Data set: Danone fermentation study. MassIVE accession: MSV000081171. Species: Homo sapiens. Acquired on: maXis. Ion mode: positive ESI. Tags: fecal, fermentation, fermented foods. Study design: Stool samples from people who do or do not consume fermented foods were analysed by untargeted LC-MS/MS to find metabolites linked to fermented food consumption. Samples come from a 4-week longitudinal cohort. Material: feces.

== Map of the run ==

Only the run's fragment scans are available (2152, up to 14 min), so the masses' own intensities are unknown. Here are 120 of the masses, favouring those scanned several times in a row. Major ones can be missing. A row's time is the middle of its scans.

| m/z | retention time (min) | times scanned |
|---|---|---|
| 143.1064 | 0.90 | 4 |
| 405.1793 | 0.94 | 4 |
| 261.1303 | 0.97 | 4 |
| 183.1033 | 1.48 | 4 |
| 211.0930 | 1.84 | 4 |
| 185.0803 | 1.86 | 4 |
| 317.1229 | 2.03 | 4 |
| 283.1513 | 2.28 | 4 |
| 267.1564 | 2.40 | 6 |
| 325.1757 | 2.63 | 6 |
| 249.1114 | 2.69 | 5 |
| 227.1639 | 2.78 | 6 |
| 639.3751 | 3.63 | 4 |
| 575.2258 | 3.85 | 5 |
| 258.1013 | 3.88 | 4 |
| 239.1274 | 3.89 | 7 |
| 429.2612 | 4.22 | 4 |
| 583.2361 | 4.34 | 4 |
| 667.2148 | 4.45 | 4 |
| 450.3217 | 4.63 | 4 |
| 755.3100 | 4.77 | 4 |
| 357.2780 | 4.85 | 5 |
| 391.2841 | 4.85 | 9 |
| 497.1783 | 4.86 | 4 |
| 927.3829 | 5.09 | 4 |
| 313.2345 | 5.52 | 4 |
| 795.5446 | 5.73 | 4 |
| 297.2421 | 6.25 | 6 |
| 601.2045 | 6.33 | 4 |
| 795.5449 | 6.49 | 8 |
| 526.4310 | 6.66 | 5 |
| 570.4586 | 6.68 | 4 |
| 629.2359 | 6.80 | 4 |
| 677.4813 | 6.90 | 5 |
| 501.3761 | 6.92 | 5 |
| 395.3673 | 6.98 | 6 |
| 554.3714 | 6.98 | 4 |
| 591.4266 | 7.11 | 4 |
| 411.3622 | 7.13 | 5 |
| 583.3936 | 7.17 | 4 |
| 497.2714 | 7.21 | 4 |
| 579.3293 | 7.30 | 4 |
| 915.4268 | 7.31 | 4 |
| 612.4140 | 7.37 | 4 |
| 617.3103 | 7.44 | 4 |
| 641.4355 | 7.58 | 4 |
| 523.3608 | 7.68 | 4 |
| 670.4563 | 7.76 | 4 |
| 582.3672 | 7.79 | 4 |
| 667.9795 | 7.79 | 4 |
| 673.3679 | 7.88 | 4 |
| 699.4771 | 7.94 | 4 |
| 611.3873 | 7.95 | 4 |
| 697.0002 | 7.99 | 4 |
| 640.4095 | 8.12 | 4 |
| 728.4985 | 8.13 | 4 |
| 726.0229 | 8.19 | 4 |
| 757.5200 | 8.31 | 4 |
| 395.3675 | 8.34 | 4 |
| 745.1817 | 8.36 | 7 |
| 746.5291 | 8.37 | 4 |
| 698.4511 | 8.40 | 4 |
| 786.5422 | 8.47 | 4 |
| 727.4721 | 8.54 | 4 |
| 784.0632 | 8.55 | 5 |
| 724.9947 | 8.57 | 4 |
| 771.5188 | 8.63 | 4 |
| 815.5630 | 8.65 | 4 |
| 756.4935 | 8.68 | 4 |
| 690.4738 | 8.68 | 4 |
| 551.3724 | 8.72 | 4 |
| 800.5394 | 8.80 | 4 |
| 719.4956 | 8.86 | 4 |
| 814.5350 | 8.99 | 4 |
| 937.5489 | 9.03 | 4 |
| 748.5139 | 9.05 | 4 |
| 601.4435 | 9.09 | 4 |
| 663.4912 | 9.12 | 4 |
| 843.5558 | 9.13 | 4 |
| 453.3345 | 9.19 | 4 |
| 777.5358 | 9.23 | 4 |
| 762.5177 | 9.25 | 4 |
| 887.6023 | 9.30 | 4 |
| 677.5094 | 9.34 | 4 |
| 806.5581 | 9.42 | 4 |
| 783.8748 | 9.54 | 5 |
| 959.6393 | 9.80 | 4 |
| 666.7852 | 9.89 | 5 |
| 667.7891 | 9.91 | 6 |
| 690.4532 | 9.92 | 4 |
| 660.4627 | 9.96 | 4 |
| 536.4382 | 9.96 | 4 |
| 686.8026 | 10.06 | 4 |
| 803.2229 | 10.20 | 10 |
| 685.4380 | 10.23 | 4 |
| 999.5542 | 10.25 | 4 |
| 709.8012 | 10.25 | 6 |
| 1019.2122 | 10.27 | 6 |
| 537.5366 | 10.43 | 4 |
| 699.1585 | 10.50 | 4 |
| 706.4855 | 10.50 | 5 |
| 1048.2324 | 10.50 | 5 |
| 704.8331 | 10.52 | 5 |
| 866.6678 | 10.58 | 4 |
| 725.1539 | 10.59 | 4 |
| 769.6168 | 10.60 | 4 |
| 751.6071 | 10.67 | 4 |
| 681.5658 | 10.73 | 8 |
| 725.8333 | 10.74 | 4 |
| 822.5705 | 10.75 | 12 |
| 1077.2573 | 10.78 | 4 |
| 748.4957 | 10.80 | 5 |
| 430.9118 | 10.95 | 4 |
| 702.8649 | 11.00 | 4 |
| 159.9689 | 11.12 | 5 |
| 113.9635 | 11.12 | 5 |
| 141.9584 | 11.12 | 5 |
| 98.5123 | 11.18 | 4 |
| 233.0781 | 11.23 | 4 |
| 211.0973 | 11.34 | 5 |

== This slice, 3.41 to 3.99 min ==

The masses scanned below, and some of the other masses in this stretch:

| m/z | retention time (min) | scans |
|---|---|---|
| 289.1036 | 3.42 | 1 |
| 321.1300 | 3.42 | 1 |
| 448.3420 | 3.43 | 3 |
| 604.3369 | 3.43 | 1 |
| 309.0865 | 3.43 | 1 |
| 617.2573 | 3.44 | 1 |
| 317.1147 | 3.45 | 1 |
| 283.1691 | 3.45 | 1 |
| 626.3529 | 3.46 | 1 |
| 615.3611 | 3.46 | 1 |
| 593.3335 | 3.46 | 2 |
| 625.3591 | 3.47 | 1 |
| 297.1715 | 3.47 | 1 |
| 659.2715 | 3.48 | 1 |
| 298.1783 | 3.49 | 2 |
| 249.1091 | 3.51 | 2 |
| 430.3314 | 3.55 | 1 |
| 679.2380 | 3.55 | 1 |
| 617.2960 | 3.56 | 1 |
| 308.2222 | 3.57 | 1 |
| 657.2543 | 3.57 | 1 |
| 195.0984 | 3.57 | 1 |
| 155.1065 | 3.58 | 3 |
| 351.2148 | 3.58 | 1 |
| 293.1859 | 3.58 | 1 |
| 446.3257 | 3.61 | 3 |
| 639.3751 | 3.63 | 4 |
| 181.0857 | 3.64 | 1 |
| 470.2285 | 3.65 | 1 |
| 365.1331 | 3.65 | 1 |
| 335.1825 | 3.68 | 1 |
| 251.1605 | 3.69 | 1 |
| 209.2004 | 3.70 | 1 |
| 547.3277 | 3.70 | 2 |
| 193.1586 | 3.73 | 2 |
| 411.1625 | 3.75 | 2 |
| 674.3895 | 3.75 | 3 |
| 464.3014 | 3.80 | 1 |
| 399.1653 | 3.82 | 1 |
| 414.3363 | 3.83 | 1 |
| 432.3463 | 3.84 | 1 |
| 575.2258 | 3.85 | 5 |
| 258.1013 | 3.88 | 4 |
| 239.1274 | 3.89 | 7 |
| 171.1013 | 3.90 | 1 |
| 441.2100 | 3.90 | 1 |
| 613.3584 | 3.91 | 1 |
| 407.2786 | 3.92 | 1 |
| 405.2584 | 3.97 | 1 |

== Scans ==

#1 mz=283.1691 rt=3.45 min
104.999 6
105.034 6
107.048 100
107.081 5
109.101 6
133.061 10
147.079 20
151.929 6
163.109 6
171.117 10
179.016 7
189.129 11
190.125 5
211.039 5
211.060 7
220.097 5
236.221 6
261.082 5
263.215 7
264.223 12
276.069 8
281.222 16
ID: Composition C19H23O2+; not identified further.
Annotated peaks:
  107.048 = C7H7O+ (C12H16O lost)
  109.101 = C8H13+ (C11H10O2 lost)
  171.117 = C13H15+ (C6H8O2 lost)

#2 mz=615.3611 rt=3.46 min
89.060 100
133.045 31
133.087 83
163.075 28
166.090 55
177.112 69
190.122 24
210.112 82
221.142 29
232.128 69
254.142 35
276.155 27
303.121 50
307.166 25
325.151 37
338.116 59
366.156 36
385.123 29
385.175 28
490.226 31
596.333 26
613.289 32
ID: By mass alone: 133.087 C6H13O3+, 89.060 C4H9O2+. Often a marker: 133.087 (polyethylene glycol unit), 89.060 (polyethylene glycol unit); isomers are possible. No formula scored well. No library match.

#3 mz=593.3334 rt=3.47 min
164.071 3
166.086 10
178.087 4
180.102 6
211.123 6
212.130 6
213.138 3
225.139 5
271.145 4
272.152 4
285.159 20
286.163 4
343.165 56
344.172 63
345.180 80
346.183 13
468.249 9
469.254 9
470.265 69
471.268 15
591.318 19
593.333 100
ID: Likely formula C33H44N4O6 ([M+H]+, ion C33H45N4O6+). Class: Tetrapyrroles and derivatives.
Candidates for C33H44N4O6 [M+H]+, with the chance of each:
  CCC1=C(C)C(=O)NC1CC1=NC(=Cc2[nH]c(CC3NC(=O)C(CC)C3C)c(C)c2CCC(=O)O)C(CCC(=O)O)=C1C (in silico) 0.12
  CCC=C(C)C(Cc1[nH]c(C=C2N=C(CC3NC(=O)C(C)=C3CC)C(C)=C2CCC(=O)O)c(CCC(=O)O)c1C)NC=O 0.04
  other 0.84
Annotated peaks:
  166.086 = C9H12NO2+
  178.087 = C10H12NO2+
  180.102 = C10H14NO2+
  211.123 = C14H15N2+
  225.139 = C15H17N2+
  271.145 = C16H19N2O2+
  285.159 = C17H21N2O2+
  343.165 = C19H23N2O4+
  344.172 = C19H24N2O4+•
  345.180 = C19H25N2O4+
  468.249 = C26H34N3O5+ (C7H11NO lost)
  470.265 = C26H36N3O5+ (C7H9NO lost)
  593.333 = C33H45N4O6+ precursor

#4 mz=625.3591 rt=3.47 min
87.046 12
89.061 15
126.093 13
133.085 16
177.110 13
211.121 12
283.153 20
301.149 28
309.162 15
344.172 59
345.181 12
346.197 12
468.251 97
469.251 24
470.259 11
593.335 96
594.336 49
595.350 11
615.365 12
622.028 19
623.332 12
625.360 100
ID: Likely formula C34H48N4O7 ([M+H]+, ion C34H49N4O7+). Class: Tetrapyrroles and derivatives. A better scan would help confirm this.
Annotated peaks:
  283.153 = C15H23O5+
  301.149 = C12H21N4O5+
  309.162 = C24H21+
  344.172 = C16H26NO7+
  345.181 = C19H25N2O4+
  346.197 = C15H28N3O6+
  593.335 = C33H45N4O6+ (CH4O lost)
  595.350 = C33H47N4O6+ (CH2O lost)
  625.360 = C34H49N4O7+ precursor

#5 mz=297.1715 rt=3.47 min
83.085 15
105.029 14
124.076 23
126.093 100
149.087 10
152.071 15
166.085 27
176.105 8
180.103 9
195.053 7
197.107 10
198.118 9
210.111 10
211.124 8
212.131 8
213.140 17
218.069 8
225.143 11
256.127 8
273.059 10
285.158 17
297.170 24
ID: By mass alone: 124.076 C7H10NO+. No formula scored well. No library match.

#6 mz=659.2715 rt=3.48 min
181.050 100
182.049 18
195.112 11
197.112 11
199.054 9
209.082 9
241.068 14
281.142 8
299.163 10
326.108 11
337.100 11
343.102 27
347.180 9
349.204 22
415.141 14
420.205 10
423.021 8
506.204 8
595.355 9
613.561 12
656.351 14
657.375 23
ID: Likely formula C34H42O13 ([M+H]+, ion C34H43O13+). A better scan would help confirm this.
Annotated peaks:
  181.050 = C9H9O4+
  299.163 = C19H23O3+
  326.108 = C26H14+•
  343.102 = C15H19O9+
  347.180 = C27H23+
  423.021 = C17H11O13+

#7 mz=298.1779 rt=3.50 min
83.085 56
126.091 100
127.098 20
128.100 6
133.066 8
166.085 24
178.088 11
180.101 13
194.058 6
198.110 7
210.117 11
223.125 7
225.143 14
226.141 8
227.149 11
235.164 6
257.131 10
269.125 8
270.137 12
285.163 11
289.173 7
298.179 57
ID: Tentative composition C17H25NNaO2+. A better scan would help confirm this.
Candidates for C17H25NO2 [M+Na]+, with the chance of each:
  Menthyl anthranilate, CC1CCC(C(C)C)C(OC(=O)c2ccccc2N)C1 0.13
  other 0.87
Annotated peaks:
  83.085 = C6H11+
  126.091 = C7H12NO+ (C10H13NaO lost)
  166.085 = C9H12NO2+ (C8H13Na lost)
  298.179 = C17H25NNaO2+ precursor

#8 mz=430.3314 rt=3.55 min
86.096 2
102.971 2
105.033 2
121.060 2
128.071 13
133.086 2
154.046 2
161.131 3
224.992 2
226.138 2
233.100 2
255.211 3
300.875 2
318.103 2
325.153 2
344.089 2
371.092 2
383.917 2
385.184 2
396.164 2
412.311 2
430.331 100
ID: Composition C27H44NO3+; not identified further.

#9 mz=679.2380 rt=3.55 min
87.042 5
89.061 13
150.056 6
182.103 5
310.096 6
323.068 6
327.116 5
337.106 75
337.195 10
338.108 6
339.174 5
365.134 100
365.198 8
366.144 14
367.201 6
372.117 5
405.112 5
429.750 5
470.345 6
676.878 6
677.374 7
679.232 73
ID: Tentative composition C34H40NaO13+. This ion alone may not settle the call.
Annotated peaks:
  323.068 = C20H12NaO3+
  327.116 = C26H15+
  337.195 = C26H25+
  339.174 = C25H23O+
  365.134 = C20H22NaO5+
  366.144 = C20H23NaO5+•
  679.232 = C34H40NaO13+ precursor

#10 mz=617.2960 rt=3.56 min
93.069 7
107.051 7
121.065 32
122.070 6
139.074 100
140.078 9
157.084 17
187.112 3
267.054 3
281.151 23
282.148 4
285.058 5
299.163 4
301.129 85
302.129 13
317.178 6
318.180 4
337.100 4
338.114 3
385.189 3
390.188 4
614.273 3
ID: Tentative composition C33H45O11+. A better scan would help confirm this.
Annotated peaks:
  93.069 = C7H9+
  121.065 = C8H9O+
  139.074 = C8H11O2+
  299.163 = C19H23O3+
  301.129 = C14H21O7+
  302.129 = C21H18O2+•

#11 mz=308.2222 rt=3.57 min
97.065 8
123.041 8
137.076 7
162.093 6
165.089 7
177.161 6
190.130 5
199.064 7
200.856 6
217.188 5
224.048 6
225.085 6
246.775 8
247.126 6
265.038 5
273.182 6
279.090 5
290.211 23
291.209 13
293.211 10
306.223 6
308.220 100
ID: Likely formula C18H29NO3 ([M+H]+, ion C18H30NO3+).

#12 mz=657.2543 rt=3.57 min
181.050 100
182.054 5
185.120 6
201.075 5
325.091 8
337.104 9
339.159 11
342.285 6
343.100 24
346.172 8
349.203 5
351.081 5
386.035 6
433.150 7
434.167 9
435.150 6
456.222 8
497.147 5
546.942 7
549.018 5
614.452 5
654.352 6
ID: Tentative composition C34H41O13+. A better scan would help confirm this.
Annotated peaks:
  181.050 = C9H9O4+
  201.075 = C9H13O5+
  325.091 = C15H17O8+
  339.159 = C21H23O4+
  433.150 = C22H25O9+
  435.150 = C18H27O12+

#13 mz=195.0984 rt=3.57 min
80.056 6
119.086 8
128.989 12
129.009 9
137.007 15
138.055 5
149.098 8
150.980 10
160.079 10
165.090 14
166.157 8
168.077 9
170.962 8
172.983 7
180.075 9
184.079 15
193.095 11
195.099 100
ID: Tentative composition C9H16NaO3+. A better scan would help confirm this.

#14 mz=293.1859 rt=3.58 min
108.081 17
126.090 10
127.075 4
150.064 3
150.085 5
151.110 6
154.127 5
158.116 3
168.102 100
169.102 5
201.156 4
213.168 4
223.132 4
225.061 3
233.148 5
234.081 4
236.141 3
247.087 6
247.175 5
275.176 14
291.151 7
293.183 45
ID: Likely formula C16H24N2O3 ([M+H]+, ion C16H25N2O3+).
Annotated peaks:
  108.081 = C7H10N+ (C9H15NO3 lost)
  127.075 = C7H11O2+ (C9H14N2O lost)
  168.102 = C9H14NO2+ (C7H11NO lost)
  169.102 = C13H13+
  223.132 = C13H19O3+ (C3H6N2 lost)
  275.176 = C16H23N2O2+ (H2O lost)
  293.183 = C16H25N2O3+ precursor

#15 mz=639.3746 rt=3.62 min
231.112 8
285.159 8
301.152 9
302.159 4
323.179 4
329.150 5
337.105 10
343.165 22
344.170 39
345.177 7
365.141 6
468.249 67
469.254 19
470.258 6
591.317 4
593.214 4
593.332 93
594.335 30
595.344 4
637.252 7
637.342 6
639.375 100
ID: Likely formula C35H50N4O7 ([M+H]+, ion C35H51N4O7+). Class: Tetrapyrroles and derivatives.
Annotated peaks:
  231.112 = C13H15N2O2+
  285.159 = C17H21N2O2+
  323.179 = C25H23+
  329.150 = C18H21N2O4+
  343.165 = C19H23N2O4+
  344.170 = C16H26NO7+
  345.177 = C14H25N4O6+
  468.249 = C26H34N3O5+ (C9H17NO2 lost)
  591.317 = C33H43N4O6+
  593.332 = C33H45N4O6+ (C2H6O lost)
  639.375 = C35H51N4O7+ precursor

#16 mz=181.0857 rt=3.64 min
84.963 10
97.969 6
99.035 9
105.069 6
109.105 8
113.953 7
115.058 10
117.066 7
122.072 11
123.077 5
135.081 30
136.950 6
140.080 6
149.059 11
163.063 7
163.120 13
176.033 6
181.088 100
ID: Neutral losses: CH4O to 149.059, CH2O2 to 135.081. By mass alone: 135.081 C9H11O+, 105.069 C8H9+. No formula scored well. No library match.

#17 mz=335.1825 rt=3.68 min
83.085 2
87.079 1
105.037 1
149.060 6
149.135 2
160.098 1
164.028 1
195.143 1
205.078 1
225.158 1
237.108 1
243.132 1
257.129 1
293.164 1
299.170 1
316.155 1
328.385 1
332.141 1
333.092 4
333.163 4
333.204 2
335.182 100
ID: Tentative composition C17H28NaO5+. This ion alone may not settle the call.

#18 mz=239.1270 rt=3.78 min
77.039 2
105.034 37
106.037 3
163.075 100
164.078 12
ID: Likely formula C13H18O4 ([M+H]+, ion C13H19O4+).
Annotated peaks:
  105.034 = C7H5O+ (C6H14O3 lost)
  163.075 = C10H11O2+ (C3H8O2 lost)

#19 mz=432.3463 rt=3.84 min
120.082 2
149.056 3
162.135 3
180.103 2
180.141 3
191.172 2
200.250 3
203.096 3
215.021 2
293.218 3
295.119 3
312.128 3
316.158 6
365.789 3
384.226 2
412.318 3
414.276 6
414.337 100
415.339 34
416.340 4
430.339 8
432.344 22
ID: Composition C27H46NO3+; not identified further.
Annotated peaks:
  414.337 = C27H44NO2+ (H2O lost)
  432.344 = C27H46NO3+ precursor

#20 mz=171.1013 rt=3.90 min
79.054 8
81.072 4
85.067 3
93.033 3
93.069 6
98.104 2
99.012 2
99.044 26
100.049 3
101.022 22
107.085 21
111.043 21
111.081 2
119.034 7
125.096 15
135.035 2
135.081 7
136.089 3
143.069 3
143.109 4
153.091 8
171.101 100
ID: Likely formula C9H14O3 ([M+H]+, ion C9H15O3+).
Annotated peaks:
  79.054 = C6H7+ (C3H8O3 lost)
  93.033 = C6H5O+
  93.069 = C7H9+ (C2H6O3 lost)
  99.044 = C5H7O2+ (C4H8O lost)
  101.022 = C4H5O3+ (C5H10 lost)
  107.085 = C8H11+ (CH2O2 + H2O lost)
  111.081 = C7H11O+ (C2H4O2 lost)
  125.096 = C8H13O+ (CH2O2 lost)
  135.081 = C9H11O+ (2 H2O lost)
  136.089 = C9H12O+•
  143.069 = C7H11O3+ (C2H4 lost)
  153.091 = C9H13O2+ (H2O lost)
  171.101 = C9H15O3+ precursor

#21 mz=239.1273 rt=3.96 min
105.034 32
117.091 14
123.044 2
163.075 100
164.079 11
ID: Likely formula C13H18O4 ([M+H]+, ion C13H19O4+). Class: Benzene and substituted derivatives.
Annotated peaks:
  105.034 = C7H5O+ (C6H14O3 lost)
  117.091 = C6H13O2+ (C7H6O2 lost)
  163.075 = C10H11O2+ (C3H8O2 lost)

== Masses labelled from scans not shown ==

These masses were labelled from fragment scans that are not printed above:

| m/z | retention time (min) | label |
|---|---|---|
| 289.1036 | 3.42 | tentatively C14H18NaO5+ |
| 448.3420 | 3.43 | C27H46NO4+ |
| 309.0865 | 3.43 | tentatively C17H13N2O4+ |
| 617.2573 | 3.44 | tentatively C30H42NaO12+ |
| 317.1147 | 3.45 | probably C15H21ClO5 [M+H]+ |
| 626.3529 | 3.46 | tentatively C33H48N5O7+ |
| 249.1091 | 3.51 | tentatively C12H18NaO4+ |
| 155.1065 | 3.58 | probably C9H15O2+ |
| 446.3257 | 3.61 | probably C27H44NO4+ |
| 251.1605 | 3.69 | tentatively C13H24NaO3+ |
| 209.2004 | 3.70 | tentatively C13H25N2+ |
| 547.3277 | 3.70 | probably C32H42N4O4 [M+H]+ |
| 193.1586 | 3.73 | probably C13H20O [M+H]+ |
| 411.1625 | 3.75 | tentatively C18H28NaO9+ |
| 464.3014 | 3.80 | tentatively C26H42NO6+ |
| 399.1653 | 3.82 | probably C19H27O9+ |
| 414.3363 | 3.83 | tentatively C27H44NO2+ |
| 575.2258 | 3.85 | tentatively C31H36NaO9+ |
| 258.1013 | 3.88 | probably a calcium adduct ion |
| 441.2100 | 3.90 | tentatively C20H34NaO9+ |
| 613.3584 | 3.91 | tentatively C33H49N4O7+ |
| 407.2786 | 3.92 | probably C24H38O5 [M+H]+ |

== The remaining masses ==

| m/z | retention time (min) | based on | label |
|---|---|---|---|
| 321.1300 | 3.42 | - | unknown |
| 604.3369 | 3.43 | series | likely a PEG-type polymer or detergent, one of a series with steps of C2H4O |
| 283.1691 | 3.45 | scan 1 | C19H23O2+ |
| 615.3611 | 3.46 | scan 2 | unknown |
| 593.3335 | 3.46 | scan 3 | probably C33H44N4O6 [M+H]+ |
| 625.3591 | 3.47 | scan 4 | probably C34H48N4O7 [M+H]+ |
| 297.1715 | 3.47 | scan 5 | unknown |
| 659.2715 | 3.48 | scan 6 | probably C34H42O13 [M+H]+ |
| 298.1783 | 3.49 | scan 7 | tentatively C17H25NNaO2+ |
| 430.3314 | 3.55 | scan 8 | probably C27H44NO3+ |
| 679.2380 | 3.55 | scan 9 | tentatively C34H40NaO13+ |
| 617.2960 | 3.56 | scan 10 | tentatively C33H45O11+ |
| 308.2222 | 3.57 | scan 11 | probably C18H29NO3 [M+H]+ |
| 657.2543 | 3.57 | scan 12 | tentatively C34H41O13+ |
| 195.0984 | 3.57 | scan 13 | tentatively C9H16NaO3+ |
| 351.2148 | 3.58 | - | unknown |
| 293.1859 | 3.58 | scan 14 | probably C16H24N2O3 [M+H]+ |
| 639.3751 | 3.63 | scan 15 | probably C35H50N4O7 [M+H]+ |
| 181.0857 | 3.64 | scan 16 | unknown |
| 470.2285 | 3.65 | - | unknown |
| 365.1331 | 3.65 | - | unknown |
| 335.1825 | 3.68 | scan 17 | tentatively C17H28NaO5+ |
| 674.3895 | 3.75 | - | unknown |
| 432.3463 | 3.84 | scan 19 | C27H46NO3+ |
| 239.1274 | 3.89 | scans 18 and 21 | probably C13H18O4 [M+H]+ |
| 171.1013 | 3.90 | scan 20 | probably C9H14O3 [M+H]+ |
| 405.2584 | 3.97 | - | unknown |